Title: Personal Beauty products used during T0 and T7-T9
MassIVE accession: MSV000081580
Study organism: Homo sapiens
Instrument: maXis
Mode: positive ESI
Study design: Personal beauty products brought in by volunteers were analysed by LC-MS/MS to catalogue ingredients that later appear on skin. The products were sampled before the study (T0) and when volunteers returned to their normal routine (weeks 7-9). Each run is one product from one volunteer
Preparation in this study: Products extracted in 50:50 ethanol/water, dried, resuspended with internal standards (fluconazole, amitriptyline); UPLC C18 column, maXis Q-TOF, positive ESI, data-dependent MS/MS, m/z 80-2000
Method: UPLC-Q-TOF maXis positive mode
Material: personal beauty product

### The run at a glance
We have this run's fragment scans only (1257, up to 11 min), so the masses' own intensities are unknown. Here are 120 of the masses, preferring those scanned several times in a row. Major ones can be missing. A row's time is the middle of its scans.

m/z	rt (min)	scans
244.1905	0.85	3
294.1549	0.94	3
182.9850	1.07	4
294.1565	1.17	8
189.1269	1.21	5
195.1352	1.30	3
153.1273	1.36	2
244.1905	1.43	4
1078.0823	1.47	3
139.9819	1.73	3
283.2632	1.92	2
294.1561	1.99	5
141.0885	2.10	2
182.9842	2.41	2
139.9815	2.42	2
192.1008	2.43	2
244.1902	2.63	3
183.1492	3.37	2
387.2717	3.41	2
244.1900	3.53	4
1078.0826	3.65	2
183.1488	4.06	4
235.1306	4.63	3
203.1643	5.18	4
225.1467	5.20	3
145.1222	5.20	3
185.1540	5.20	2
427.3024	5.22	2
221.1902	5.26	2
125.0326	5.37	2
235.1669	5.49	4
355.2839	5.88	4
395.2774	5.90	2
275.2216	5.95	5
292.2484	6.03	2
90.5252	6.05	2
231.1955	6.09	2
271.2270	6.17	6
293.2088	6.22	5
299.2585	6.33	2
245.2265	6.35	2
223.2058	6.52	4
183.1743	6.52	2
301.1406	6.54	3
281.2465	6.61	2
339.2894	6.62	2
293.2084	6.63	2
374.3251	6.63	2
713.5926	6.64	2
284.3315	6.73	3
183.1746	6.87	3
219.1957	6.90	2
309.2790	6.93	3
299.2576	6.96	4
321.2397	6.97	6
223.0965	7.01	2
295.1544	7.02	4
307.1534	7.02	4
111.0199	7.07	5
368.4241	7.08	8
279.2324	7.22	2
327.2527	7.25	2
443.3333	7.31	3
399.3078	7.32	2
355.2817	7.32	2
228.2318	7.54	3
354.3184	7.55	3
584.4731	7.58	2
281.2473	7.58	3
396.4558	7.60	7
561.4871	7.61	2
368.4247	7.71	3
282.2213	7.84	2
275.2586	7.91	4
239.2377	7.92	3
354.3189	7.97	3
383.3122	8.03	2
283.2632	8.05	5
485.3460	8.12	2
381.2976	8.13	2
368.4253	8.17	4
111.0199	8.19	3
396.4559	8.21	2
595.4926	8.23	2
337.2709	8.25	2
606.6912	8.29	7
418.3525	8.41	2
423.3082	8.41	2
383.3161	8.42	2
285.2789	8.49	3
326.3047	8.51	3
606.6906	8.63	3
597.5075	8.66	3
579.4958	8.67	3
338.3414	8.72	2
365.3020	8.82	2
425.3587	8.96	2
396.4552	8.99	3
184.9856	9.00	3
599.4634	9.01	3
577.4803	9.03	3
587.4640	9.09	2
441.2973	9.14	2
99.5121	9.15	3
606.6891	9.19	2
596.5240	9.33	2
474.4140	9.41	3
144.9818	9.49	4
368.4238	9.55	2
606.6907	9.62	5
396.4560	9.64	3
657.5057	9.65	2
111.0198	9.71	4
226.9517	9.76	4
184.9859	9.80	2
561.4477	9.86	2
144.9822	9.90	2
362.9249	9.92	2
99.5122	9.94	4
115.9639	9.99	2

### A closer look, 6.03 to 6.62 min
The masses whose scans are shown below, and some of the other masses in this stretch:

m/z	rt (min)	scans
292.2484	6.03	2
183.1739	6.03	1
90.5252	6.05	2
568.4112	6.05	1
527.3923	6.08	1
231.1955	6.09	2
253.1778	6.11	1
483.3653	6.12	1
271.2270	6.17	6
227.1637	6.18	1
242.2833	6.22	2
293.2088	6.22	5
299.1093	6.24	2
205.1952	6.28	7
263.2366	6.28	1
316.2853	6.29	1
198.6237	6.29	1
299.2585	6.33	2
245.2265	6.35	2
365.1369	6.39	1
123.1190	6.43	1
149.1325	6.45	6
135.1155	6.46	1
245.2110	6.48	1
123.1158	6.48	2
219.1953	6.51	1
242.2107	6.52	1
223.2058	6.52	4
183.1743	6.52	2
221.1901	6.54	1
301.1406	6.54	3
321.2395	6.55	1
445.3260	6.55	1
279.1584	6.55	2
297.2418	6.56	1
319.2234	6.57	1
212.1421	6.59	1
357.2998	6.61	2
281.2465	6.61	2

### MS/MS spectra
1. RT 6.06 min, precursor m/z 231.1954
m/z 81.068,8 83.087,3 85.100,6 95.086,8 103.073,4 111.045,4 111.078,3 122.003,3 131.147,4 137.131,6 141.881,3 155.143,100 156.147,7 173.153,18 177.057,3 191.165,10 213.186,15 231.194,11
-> C13H27O3+; most likely C13H26O3 as [M+H]+. No structure assigned. Confidence 0.96. Likely class: Fatty Acyls.
Peak assignments:
- 231.194 = C13H27O3+ (precursor)
- 213.186 = C13H25O2+
- 191.165 = C10H23O3+
- 173.153 = C10H21O2+
- 155.143 = C10H19O+
- 95.086 = C7H11+
- 85.100 = C6H13+
- 81.068 = C6H9+

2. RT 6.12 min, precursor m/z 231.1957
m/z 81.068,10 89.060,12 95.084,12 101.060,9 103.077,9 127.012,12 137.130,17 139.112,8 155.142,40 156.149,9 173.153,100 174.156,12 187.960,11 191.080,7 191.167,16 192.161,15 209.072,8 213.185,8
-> C13H27O3+; most likely C13H26O3 as [M+H]+. No structure assigned. Confidence 0.75.
Peak assignments:
- 213.185 = C13H25O2+
- 173.153 = C10H21O2+
- 155.142 = C10H19O+
- 103.077 = C5H11O2+
- 101.060 = C5H9O2+
- 95.084 = C7H11+
Possible structures for C13H26O3 [M+H]+ (probability):
- 1-hydroxypropyl decanoate, CCCCCCCCCC(=O)OC(O)CC: 0.14
- 2-hydroxypropyl decanoate, CCCCCCCCCC(=O)OCC(C)O: 0.05
- 1-hydroxypropan-2-yl decanoate, CCCCCCCCCC(=O)OC(C)CO: 0.05
- not listed: 0.76

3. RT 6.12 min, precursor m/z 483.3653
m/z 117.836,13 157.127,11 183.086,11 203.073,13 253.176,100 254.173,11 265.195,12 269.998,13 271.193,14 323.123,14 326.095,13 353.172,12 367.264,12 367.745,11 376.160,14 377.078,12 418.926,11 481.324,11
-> Appears at about the same time as scan 1, and together they fit one molecule, C13H26O3, as [M+H]+ there and [2M+Na]+ here. The ion is then C26H52NaO6+.

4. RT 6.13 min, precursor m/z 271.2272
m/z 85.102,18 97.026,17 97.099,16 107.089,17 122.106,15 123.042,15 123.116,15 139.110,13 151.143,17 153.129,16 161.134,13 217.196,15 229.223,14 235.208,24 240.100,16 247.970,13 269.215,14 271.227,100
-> The ion is C16H31O3+. This scan alone may not settle the call. Much of the strong signal is not assigned to this ion.

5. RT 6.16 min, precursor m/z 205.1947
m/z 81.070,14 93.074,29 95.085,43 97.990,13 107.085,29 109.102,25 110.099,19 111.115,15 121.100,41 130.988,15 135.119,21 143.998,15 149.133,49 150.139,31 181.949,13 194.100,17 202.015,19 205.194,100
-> The ion is C15H25+.

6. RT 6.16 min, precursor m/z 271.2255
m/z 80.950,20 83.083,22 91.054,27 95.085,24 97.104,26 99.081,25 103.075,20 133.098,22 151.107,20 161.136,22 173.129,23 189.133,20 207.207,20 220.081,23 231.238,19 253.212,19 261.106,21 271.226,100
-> Tentative composition C16H31O3+. This scan alone may not settle the call. Much of the strong signal is not assigned to this ion.

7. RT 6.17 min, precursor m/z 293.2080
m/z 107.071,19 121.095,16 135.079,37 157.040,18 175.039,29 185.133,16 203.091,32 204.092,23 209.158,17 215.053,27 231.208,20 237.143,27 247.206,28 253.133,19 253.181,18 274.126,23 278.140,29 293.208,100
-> Tentative composition C16H30NaO3+. Another ion of the same compound would help confirm this.

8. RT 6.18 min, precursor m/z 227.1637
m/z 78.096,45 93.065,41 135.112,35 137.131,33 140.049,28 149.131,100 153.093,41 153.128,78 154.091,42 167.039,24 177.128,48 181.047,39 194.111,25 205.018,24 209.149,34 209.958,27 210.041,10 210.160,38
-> Tentative composition C13H23O3+. Much of the strong signal is not assigned to this ion.

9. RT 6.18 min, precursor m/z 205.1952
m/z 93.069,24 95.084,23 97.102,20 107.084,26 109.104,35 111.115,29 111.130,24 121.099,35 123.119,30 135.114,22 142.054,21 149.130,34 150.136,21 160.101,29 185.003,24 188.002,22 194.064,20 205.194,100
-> The ion is C15H25+. Much of the strong signal is not assigned to this ion.

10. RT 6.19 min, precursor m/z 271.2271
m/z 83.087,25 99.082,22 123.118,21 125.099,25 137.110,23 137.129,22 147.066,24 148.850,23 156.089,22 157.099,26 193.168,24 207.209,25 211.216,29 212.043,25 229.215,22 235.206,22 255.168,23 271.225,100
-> Tentative composition C16H31O3+. Much of the strong signal is not assigned to this ion.

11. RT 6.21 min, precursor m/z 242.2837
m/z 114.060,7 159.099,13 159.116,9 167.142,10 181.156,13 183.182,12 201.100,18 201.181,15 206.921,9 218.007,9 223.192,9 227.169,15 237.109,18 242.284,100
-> Tentative composition C16H36N+. This scan alone may not settle the call.

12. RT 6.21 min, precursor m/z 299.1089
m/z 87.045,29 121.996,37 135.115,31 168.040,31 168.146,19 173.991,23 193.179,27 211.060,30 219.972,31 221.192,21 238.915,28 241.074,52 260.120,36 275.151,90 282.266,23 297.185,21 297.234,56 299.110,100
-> Tentative composition C12H20NaO7+. Another ion of the same compound would help confirm this.

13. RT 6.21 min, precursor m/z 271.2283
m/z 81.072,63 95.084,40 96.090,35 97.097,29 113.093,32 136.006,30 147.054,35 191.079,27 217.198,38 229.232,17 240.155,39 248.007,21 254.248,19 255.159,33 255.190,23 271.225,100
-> Tentative composition C16H31O3+. This scan alone may not settle the call. Much of the strong signal is not assigned to this ion.

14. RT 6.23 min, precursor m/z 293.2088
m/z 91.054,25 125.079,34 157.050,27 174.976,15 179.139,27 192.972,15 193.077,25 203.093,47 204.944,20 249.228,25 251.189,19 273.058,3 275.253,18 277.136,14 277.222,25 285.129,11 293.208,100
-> Tentative composition C16H30NaO3+. Another ion of the same compound would help confirm this. Much of the strong signal is not assigned to this ion.

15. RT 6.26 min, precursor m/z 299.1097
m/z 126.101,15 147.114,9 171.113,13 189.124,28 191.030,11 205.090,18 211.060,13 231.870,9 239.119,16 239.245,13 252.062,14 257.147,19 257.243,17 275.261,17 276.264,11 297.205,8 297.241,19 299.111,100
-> The ion is C12H20NaO7+. Another ion of the same compound would help confirm this.

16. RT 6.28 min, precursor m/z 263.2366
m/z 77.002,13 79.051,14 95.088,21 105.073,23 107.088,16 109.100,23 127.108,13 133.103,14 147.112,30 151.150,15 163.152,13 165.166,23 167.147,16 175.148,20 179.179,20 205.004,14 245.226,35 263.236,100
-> The ion is C18H31O+. Much of the strong signal is not assigned to this ion.

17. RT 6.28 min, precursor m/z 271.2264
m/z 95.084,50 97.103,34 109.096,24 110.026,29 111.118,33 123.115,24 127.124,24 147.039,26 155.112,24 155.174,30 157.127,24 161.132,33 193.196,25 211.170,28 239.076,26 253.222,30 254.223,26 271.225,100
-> Tentative composition C16H31O3+. Much of the strong signal is not assigned to this ion.

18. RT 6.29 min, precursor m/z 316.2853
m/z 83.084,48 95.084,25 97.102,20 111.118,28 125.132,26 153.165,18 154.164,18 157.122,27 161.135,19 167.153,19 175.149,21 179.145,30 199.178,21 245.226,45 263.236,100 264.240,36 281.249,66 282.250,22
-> Tentative composition C18H38NO3+. Confidence 0.82.
Peak assignments:
- 281.249 = C18H33O2+
- 263.236 = C18H31O+
- 245.226 = C18H29+
- 157.122 = C9H17O2+
- 153.165 = C11H21+
- 125.132 = C9H17+
- 111.118 = C8H15+
- 97.102 = C7H13+
- 95.084 = C7H11+
- 83.084 = C6H11+

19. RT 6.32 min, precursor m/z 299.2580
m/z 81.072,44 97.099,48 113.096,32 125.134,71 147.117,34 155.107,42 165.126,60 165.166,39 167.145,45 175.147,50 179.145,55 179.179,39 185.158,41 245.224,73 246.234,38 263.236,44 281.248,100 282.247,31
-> The ion is C18H35O3+. Much of the strong signal is not assigned to this ion.

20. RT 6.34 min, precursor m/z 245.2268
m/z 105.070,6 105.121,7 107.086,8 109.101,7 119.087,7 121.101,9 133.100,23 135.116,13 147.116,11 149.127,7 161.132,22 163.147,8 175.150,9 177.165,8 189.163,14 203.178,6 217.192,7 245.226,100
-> Tentative composition C18H29+. Confidence 0.89.
Peak assignments:
- 245.226 = C18H29+ (precursor)
- 203.178 = C15H23+
- 189.163 = C14H21+
- 163.147 = C12H19+
- 161.132 = C12H17+
- 147.116 = C11H15+
- 135.116 = C10H15+
- 133.100 = C10H13+
- 121.101 = C9H13+
- 109.101 = C8H13+
- 107.086 = C8H11+
- 105.070 = C8H9+

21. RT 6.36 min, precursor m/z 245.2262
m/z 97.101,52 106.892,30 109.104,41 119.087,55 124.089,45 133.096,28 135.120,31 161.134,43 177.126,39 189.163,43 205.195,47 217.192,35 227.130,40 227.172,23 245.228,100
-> Tentative composition C18H29+. This scan alone may not settle the call.

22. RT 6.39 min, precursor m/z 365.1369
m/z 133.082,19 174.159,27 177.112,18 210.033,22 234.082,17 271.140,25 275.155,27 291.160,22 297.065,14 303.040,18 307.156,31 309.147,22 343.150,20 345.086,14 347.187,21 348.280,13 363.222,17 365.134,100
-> Tentative composition C20H22NaO5+. Another ion of the same compound would help confirm this. Much of the strong signal is not assigned to this ion.

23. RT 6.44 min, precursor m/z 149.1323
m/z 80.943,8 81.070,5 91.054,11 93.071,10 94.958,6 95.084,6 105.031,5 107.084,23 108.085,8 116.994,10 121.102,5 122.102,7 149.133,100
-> The ion is C11H17+.

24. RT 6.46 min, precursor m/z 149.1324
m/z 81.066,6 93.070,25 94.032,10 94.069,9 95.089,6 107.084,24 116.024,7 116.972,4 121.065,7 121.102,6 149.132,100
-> The ion is C11H17+. This scan alone may not settle the call. Confidence 0.96.
Peak assignments:
- 149.132 = C11H17+ (precursor)
- 121.102 = C9H13+
- 107.084 = C8H11+
- 93.070 = C7H9+

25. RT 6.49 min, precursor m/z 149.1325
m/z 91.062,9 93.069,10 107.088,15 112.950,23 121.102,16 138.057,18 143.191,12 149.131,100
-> Tentative composition C11H17+.

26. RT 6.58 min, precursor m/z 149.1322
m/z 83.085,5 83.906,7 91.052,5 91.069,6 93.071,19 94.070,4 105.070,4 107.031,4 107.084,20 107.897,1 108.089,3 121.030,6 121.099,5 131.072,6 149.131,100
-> The ion is C11H17+.

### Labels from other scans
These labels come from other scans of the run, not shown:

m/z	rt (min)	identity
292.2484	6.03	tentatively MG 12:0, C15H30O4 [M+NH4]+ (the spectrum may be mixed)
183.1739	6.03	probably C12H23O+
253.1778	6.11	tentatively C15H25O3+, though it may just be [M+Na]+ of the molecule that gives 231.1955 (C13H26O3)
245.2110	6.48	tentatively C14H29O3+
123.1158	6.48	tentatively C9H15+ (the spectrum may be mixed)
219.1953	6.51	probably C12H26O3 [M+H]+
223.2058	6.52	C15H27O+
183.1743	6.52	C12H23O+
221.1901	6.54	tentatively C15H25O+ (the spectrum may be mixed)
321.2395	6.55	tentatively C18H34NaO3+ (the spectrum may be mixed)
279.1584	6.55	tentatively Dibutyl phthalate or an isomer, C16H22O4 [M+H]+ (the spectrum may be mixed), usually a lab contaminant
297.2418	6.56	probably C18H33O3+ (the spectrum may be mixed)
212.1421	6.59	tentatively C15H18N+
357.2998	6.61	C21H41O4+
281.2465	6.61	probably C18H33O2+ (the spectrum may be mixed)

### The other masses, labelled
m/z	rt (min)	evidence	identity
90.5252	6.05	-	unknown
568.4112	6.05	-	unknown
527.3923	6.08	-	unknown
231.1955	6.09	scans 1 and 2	probably C13H26O3 [M+H]+
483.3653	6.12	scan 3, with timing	probably [2M+Na]+ of the molecule that gives 231.1955 (C13H26O3)
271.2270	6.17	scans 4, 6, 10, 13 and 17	probably C16H31O3+ (the spectrum may be mixed)
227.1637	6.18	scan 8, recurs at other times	tentatively C13H23O3+ (the spectrum may be mixed) (perhaps background, or a peak's tail)
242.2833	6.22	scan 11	tentatively C16H36N+
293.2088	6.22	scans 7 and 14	tentatively C16H30NaO3+
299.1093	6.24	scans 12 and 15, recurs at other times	tentatively C12H20NaO7+ (perhaps background, or a peak's tail)
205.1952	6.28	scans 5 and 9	probably C15H25+
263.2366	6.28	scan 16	probably C18H31O+ (the spectrum may be mixed)
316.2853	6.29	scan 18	tentatively C18H38NO3+
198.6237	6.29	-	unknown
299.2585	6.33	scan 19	probably C18H35O3+ (the spectrum may be mixed)
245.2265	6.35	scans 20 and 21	tentatively C18H29+
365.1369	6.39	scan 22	tentatively C20H22NaO5+ (the spectrum may be mixed)
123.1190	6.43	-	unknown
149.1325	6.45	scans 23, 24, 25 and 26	probably C11H17+
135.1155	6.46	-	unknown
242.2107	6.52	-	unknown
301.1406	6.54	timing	probably [M+Na]+ of the molecule that gives 279.1584 (tentatively Dibutyl phthalate or an isomer), usually a lab contaminant
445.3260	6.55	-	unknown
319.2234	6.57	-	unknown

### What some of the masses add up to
- At 6.09 min, 2 masses probably come from one molecule, C13H26O3: 231.1955 [M+H]+ and 483.3653 [2M+Na]+.
- At 6.55 min, 2 masses probably come from one molecule, tentatively Dibutyl phthalate or an isomer (C16H22O4), usually a lab contaminant: 279.1584 [M+H]+ and 301.1406 [M+Na]+.